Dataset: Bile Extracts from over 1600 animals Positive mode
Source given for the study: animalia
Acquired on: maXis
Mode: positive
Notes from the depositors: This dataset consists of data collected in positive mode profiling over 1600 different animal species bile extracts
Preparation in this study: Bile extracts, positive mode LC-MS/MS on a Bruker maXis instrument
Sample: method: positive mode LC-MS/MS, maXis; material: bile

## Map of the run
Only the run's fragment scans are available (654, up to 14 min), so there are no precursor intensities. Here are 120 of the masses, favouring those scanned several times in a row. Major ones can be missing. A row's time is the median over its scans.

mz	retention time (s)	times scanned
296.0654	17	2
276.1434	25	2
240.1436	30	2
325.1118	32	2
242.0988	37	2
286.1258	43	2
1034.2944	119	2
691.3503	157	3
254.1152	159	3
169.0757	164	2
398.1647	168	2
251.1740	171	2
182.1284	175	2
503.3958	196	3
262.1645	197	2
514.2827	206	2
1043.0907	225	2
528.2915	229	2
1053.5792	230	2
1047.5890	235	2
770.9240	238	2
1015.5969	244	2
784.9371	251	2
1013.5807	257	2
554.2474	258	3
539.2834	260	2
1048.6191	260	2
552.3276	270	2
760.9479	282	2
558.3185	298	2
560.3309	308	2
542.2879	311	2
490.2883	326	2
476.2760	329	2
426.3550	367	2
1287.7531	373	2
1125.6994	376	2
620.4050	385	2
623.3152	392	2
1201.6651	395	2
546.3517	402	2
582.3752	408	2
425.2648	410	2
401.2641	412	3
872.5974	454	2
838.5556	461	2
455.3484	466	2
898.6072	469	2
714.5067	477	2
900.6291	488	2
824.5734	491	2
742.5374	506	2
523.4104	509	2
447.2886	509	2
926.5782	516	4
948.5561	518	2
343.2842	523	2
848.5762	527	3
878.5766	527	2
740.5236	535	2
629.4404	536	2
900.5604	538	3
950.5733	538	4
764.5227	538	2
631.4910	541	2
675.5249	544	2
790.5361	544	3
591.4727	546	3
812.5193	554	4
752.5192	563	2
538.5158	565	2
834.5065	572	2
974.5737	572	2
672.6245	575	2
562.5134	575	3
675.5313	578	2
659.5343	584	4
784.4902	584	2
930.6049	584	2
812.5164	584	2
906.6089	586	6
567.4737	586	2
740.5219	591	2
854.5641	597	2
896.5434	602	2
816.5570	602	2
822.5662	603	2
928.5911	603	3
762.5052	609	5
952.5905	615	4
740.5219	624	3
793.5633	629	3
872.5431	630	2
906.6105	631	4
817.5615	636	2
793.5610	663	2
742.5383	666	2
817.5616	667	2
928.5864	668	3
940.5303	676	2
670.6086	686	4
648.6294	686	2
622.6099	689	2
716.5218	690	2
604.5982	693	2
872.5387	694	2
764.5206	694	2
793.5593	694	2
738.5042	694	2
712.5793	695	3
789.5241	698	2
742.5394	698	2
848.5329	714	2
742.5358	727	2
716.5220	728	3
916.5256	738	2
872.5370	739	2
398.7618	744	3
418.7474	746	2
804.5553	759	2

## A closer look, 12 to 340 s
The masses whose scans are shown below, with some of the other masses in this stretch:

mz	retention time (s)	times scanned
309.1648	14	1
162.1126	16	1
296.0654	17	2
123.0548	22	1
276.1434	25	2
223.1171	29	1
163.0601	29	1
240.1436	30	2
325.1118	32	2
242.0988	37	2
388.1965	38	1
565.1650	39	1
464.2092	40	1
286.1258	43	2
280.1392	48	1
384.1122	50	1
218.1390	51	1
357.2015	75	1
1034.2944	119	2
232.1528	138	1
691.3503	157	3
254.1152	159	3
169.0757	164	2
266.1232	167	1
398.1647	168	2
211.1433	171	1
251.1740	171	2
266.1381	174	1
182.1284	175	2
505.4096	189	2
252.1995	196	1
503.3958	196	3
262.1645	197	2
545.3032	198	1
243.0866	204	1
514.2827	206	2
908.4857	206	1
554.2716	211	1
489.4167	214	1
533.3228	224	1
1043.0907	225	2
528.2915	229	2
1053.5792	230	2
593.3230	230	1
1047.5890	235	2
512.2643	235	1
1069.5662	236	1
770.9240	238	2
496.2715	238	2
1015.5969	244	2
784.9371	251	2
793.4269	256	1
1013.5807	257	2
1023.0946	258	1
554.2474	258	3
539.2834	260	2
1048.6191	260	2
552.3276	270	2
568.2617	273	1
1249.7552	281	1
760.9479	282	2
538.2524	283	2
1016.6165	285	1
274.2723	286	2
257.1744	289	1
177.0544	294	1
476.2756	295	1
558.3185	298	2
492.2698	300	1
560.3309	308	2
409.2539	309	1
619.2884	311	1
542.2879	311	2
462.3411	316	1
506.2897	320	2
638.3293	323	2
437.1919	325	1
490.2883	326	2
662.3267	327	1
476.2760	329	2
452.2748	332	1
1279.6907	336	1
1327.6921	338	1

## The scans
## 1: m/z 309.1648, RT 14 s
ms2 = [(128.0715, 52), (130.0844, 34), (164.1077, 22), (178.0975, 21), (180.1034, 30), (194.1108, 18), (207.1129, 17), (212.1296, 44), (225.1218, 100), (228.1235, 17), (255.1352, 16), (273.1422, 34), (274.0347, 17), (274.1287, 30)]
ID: Tentatively fructosyl-lysine, NC(CCCCNCC(=O)C(O)C(O)C(O)CO)C(=O)O (C12H24N2O7, [M+H]+).
Possible structures for C12H24N2O7 [M+H]+ (probability): fructosyl-lysine, NC(CCCCNCC(=O)C(O)C(O)C(O)CO)C(=O)O: 58%; NC(CCCCNCC1(O)OCC(O)C(O)C1O)C(=O)O: 9%; e-Fructoselysine, NC(CCCCNCC1(O)OC(CO)C(O)C1O)C(=O)O: 6%; not listed: 27%
Peaks: 128.0715 = C6H10NO2+; 130.0844 = C6H12NO2+; 164.1077 = C10H14NO+; 207.1129 = C11H15N2O2+; 225.1218 = C11H17N2O3+; 228.1235 = C11H18NO4+; 255.1352 = C12H19N2O4+ (loss of 3 H2O); 273.1422 = C12H21N2O5+ (loss of 2 H2O); 274.1287 = C12H20NO6+ (loss of H2O + NH3)

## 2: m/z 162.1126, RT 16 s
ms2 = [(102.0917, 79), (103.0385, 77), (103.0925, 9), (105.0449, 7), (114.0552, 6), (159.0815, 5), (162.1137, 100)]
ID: Precursor loses C3H9N to 103.0385, C2H4O2 to 102.0917. By mass alone: 103.0385 C4H7O3+. Ranked ion formulas (unconfirmed): C7H16NO3+, score 0.50.

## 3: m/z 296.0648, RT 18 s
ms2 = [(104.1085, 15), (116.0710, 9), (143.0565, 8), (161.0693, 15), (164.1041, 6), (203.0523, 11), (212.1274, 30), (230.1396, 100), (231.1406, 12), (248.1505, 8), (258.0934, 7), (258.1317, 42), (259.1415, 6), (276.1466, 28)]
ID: Best ion formula, uncertain: C8H20KNO6P+. This scan alone may not settle the call. Much of the strong signal is not assigned to this ion.

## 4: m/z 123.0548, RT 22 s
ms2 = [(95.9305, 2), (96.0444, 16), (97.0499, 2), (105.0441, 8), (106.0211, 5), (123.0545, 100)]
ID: Precursor loses H2O to 105.0441, HCN to 96.0444. Ranked ion formulas (unconfirmed): C6H7N2O+, score 0.86. Top candidate: [M+H]+ of C6H6N2O. Under C6H7N2O+: peaks explained: 105.0441 C6H5N2+, 96.0444 C5H6NO+.

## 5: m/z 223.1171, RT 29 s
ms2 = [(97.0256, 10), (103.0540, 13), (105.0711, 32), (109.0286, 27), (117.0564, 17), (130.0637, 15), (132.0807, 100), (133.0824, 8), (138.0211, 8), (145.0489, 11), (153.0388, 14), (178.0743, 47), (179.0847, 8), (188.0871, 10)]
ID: Unassigned.

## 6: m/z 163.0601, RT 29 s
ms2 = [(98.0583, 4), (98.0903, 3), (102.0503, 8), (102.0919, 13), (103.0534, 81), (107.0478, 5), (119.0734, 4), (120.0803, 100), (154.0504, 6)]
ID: No annotation.

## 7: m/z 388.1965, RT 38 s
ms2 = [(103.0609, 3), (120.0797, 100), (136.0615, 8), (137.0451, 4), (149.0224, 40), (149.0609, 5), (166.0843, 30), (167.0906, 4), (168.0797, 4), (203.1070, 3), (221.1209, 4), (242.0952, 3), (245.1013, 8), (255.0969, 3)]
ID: Unassigned.

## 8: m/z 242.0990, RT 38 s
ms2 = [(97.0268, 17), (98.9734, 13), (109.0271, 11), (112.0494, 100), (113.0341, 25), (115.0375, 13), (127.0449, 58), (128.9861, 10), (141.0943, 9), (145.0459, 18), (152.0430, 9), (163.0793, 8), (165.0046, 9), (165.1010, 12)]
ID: Unknown.

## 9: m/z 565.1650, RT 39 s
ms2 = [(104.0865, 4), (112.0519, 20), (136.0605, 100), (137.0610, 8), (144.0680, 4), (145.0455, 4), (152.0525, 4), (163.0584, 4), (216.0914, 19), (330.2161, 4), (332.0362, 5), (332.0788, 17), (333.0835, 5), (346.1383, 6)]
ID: Best ion formula, uncertain: C20H26N10O8P+. Class: Purine nucleotides.
Possible structures for C20H25N10O8P [M+H]+ (probability): dApdA, Nc1ncnc2c1ncn2C1CC(O)C(COP(=O)(O)OC2CC(n3cnc4c(N)ncnc43)OC2CO)O1: 40%; Nc1ncnc2c1ncn2C1CC(O)C(COP(=O)(O)OCC2OC(n3cnc4c(N)ncnc43)CC2O)O1: 3%; not listed: 57%

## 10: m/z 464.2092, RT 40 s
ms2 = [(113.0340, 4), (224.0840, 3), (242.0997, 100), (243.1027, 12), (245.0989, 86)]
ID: Ranked ion formulas (unconfirmed): C19H34N3O8S+, score 0.09.

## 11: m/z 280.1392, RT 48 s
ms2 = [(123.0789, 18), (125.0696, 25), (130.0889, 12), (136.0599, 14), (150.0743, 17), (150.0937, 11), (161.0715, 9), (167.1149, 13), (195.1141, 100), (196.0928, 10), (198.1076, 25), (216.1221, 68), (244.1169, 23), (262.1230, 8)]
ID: Precursor loses 2 H2O to 244.1169, CH2O2 + H2O to 216.1221.

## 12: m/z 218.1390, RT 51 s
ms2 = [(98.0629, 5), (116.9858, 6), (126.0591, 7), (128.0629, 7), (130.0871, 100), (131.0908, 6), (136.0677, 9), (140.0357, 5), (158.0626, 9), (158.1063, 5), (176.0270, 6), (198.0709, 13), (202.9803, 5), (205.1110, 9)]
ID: Best ion formula, uncertain: C10H20NO4+.
Peaks: 130.0871 = C6H12NO2+ (loss of C4H8O2)

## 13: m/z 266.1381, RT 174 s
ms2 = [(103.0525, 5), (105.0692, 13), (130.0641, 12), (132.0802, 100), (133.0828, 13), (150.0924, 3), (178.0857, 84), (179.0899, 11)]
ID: Ion formula C14H20NO4+; adduct and structure open. Class: Carboxylic acids and derivatives.
Peaks: 103.0525 = C8H7+; 105.0692 = C8H9+; 130.0641 = C9H8N+; 132.0802 = C9H10N+; 178.0857 = C10H12NO2+ (loss of C4H8O2)

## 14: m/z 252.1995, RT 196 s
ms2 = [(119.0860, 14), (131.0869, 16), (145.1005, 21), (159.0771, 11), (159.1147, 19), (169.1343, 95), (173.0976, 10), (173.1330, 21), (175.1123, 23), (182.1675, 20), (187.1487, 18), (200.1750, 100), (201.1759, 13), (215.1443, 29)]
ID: No annotation.

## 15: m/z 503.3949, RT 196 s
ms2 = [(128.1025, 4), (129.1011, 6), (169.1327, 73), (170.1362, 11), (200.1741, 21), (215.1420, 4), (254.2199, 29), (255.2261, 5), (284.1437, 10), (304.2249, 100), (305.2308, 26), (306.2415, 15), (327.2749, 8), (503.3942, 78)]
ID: Ranked ion formulas (unconfirmed): C29H51N4O3+, score 0.10.

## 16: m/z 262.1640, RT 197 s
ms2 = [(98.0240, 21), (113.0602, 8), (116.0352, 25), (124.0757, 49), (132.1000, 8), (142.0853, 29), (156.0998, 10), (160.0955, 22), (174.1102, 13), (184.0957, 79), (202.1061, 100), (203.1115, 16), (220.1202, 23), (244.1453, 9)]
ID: C12H24NO5+; most likely C12H23NO5 as [M+H]+. No structure assigned.
Possible structures for C12H23NO5 [M+H]+ (probability): CC(C)OC(=O)CCNC(=O)C(O)C(C)(C)CO: 50%; CCCOC(=O)CCNC(=O)C(O)C(C)(C)CO: 20%; not listed: 30%
Peaks: 98.0240 = C4H4NO2+; 113.0602 = C6H9O2+; 116.0352 = C4H6NO3+; 124.0757 = C7H10NO+; 132.1000 = C6H14NO2+; 142.0853 = C7H12NO2+; 156.0998 = C8H14NO2+; 160.0955 = C7H14NO3+; 174.1102 = C8H16NO3+ (loss of C4H8O2); 184.0957 = C9H14NO3+; 202.1061 = C9H16NO4+ (loss of C3H8O)

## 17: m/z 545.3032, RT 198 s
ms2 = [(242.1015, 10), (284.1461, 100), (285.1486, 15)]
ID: Appears at about the same time as scan 16, and together they fit one molecule, C12H23NO5, as [M+H]+ there and [2M+Na]+ here. So this ion is probably C24H46N2NaO10+.
Peaks: 242.1015 = C11H16NO5+

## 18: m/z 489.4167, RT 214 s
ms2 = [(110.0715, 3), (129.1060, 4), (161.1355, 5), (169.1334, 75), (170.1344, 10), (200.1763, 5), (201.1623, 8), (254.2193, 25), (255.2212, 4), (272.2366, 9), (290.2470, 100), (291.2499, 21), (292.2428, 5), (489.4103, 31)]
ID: Ranked ion formulas (unconfirmed): C29H53N4O2+, score 0.08.

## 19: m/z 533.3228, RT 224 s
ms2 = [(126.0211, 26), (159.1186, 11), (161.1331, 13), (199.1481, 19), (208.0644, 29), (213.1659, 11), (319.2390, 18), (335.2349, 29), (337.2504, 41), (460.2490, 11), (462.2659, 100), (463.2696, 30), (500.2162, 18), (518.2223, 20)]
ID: Likely Taurocholic acid, CC(CCC(=O)NCCS(=O)(=O)O)C1CCC2C3C(O)CC4CC(O)CCC4(C)C3CC(O)C12C or a close isomer (C26H45NO7S, [M+NH4]+). Class: Steroids and steroid derivatives.
Possible structures for C26H45NO7S [M+NH4]+ (probability): Taurocholic acid, CC(CCC(=O)NCCS(=O)(=O)O)C1CCC2C3C(O)CC4CC(O)CCC4(C)C3CC(O)C12C: 24%; CC(CCC(=O)NCCS(=O)(=O)O)C1CCC2C3(O)CCC4CC(O)CCC4(C)C3CC(O)C12C: 9%; CC(CCC(=O)NCCS(=O)(=O)O)C1CCC2(O)C3C(O)CC4CC(O)CCC4(C)C3CCC12C: 7%; taurohyocholic acid, CC(CCC(=O)NCCS(=O)(=O)O)C1CCC2C3C(O)C(O)C4CC(O)CCC4(C)C3CCC12C: 6%; CC(CCC(=O)NCCS(=O)(=O)O)C1CCC2C3C(O)CC4CC(O)CCC4(C)C3C(O)CC12C: 6%; not listed: 48%
Peaks: 126.0211 = C2H8NO3S+; 159.1186 = C9H19S+; 161.1331 = C12H17+; 199.1481 = C15H19+; 208.0644 = C7H14NO4S+; 213.1659 = C13H25S+; 462.2659 = C26H40NO4S+

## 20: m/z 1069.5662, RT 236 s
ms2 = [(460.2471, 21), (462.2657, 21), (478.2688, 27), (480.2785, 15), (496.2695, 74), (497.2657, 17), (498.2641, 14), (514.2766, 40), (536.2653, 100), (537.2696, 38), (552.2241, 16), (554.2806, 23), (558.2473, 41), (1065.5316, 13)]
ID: Best ion formula, uncertain: C52H93O18S2+. Another ion of the same compound would help confirm this. Much of the strong signal is not assigned to this ion.

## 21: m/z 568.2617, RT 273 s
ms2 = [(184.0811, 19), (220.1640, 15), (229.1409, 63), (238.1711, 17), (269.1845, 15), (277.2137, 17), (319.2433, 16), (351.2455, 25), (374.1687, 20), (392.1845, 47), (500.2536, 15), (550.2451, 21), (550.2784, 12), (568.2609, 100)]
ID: Unknown.

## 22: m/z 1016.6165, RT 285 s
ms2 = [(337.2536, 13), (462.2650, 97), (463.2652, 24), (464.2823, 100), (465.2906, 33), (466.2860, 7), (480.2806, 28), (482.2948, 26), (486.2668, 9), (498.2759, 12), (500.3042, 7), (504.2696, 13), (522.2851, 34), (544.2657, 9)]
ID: Best ion formula, uncertain: C52H94N3O12S2+. Another ion of the same compound would help confirm this.

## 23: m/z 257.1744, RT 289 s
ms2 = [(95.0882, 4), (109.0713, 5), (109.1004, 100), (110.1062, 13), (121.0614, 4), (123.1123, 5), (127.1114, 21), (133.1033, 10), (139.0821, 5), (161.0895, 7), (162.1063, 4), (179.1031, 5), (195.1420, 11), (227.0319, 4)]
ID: Best ion formula, uncertain: C14H25O4+. This spectrum alone may not be enough to confirm it.
Peaks: 109.1004 = C8H13+; 127.1114 = C8H15O+

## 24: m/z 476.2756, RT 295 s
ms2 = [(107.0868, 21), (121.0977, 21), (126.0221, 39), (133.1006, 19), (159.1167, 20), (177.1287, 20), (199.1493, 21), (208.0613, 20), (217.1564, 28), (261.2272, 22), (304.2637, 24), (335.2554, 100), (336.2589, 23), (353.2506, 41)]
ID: Level 3: LPE 18:3 | C23H42NO7P | [M+H]+.
Peaks: 133.1006 = C10H13+; 159.1167 = C12H15+; 208.0613 = C10H10NO4+; 217.1564 = C15H21O+; 304.2637 = C20H34NO+; 335.2554 = C21H35O3+

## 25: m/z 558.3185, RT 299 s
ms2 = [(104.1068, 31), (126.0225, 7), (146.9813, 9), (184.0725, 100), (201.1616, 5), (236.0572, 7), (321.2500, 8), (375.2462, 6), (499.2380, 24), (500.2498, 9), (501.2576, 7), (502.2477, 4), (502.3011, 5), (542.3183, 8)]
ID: Ion formula C26H50NNaO8P+; adduct and structure open. Class: Glycerophospholipids.
Peaks: 104.1068 = C5H14NO+; 146.9813 = C2H5NaO4P+; 499.2380 = C23H41NaO8P+ (loss of C3H9N); 501.2576 = C23H43NaO8P+ (loss of C3H7N); 502.2477 = C22H42NNaO8P+ (loss of C4H8)

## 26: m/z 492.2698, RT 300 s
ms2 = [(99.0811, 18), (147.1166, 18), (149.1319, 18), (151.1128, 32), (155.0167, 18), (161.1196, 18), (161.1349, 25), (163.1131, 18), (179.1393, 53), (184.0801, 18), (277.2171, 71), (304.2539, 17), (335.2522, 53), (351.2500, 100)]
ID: Precursor loses C2H8NO4P to 351.2500. By mass alone: 149.1319 C11H17+, 147.1166 C11H15+, 99.0811 C6H11O+.

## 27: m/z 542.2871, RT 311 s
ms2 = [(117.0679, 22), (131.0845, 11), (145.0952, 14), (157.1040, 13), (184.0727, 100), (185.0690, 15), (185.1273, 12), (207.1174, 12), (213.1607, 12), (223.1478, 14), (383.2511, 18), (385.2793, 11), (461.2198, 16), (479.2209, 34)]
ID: By mass alone: 145.0952 C6H13N2O2+.

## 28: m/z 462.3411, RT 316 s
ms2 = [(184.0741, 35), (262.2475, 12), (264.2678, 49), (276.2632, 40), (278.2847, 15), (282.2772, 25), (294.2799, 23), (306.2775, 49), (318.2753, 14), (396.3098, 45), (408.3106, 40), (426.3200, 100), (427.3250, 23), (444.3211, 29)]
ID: Precursor loses 2 H2O to 426.3200, 3 H2O to 408.3106, C6H12O6 to 282.2772.

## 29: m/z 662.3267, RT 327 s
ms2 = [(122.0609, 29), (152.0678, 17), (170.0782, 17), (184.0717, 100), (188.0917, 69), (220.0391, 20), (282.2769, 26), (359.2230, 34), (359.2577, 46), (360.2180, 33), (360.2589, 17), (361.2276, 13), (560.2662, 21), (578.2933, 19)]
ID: Best ion formula, uncertain: C29H54NNaO12P+. Another ion of the same compound would help confirm this.
Peaks: 122.0609 = C7H8NO+; 152.0678 = C6H11NNaO2+; 170.0782 = C6H13NNaO3+; 188.0917 = C8H14NO4+; 282.2769 = C18H36NO+; 359.2577 = C23H35O3+

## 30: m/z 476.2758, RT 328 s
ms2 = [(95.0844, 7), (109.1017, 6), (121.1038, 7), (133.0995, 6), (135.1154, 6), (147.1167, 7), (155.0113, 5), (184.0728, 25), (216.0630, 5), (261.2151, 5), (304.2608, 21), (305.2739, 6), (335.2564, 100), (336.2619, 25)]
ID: Ion formula C23H43NO7P+; adduct and structure open. Class: Glycerophospholipids.
Peaks: 95.0844 = C7H11+; 109.1017 = C8H13+; 133.0995 = C10H13+; 135.1154 = C10H15+; 147.1167 = C11H15+; 304.2608 = C20H34NO+; 335.2564 = C21H35O3+

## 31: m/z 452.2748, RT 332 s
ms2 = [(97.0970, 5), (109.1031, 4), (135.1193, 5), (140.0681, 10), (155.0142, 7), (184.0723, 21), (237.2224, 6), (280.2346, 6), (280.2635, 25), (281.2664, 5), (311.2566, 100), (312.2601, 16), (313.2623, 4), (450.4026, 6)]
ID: Ion formula C21H43NO7P+; adduct and structure open. Class: Glycerophospholipids.
Peaks: 237.2224 = C16H29O+; 280.2635 = C18H34NO+; 311.2566 = C19H35O3+

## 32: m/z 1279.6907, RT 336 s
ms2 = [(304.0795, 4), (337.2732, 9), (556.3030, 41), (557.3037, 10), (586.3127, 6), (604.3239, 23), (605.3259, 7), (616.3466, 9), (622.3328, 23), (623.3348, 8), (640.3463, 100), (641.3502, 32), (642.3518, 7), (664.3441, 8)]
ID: Best ion formula, uncertain: C58H109N2O24P2+. Another ion of the same compound would help confirm this. Much of the strong signal is not assigned to this ion.

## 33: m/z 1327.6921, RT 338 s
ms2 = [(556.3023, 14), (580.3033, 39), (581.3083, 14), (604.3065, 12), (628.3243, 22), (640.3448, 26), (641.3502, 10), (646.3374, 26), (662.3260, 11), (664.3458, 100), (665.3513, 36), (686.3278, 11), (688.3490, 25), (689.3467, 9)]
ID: Best ion formula, uncertain: C62H109N2O24P2+. Another ion of the same compound would help confirm this. Much of the strong signal is not assigned to this ion.

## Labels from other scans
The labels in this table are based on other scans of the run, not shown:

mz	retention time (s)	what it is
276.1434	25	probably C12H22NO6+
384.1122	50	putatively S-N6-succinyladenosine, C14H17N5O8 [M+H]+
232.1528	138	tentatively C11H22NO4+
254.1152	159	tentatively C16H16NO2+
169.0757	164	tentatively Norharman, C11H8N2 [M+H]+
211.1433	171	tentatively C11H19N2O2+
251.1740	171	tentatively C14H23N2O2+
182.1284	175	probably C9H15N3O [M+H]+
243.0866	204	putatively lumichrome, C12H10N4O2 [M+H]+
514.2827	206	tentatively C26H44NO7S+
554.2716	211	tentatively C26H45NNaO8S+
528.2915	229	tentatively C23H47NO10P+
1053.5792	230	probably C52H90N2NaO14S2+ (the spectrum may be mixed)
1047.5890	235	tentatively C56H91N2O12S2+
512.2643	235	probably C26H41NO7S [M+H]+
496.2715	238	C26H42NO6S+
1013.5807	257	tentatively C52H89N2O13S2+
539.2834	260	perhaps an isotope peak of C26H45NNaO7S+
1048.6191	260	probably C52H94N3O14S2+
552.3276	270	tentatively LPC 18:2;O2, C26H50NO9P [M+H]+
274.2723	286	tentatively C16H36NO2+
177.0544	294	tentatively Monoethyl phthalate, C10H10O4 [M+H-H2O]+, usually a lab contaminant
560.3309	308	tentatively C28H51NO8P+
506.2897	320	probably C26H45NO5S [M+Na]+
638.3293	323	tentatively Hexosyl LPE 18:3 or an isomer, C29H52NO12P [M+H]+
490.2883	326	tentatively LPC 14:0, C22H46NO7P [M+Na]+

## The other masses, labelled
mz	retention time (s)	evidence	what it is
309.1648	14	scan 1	tentatively fructosyl-lysine, C12H24N2O7 [M+H]+
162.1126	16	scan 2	no label
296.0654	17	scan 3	tentatively C8H20KNO6P+ (the spectrum may be mixed)
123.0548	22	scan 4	no label
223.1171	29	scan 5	no label
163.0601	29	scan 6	no label
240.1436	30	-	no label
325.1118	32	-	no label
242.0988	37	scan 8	no label
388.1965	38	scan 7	no label
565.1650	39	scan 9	tentatively C20H26N10O8P+
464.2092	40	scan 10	no label
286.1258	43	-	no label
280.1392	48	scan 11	no label
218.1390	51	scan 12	tentatively C10H20NO4+
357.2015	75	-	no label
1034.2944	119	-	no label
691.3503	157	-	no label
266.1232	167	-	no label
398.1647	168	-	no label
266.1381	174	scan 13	C14H20NO4+
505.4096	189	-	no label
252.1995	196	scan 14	no label
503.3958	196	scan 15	no label
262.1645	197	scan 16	probably C12H23NO5 [M+H]+
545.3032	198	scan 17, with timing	probably [2M+Na]+ of the molecule that gives 262.1645 (C12H23NO5)
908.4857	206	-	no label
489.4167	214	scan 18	no label
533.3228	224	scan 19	likely Taurocholic acid or an isomer, C26H45NO7S [M+NH4]+
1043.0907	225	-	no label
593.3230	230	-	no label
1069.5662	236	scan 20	tentatively C52H93O18S2+ (the spectrum may be mixed)
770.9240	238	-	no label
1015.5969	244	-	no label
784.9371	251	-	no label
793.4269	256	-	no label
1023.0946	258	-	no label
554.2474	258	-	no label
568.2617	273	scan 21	no label
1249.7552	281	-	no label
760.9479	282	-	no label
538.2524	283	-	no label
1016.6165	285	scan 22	tentatively C52H94N3O12S2+
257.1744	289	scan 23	tentatively C14H25O4+
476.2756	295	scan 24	LPE 18:3, C23H42NO7P [M+H]+
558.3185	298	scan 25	C26H50NNaO8P+
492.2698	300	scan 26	no label
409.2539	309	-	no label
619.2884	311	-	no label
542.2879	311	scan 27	no label
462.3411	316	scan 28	no label
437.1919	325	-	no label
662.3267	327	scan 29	tentatively C29H54NNaO12P+
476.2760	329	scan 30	C23H43NO7P+
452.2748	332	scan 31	C21H43NO7P+
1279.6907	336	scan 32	tentatively C58H109N2O24P2+ (the spectrum may be mixed)
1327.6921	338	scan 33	tentatively C62H109N2O24P2+ (the spectrum may be mixed)

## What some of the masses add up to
- At 197 s, 2 masses probably come from one molecule, C12H23NO5: 262.1645 [M+H]+ and 545.3032 [2M+Na]+.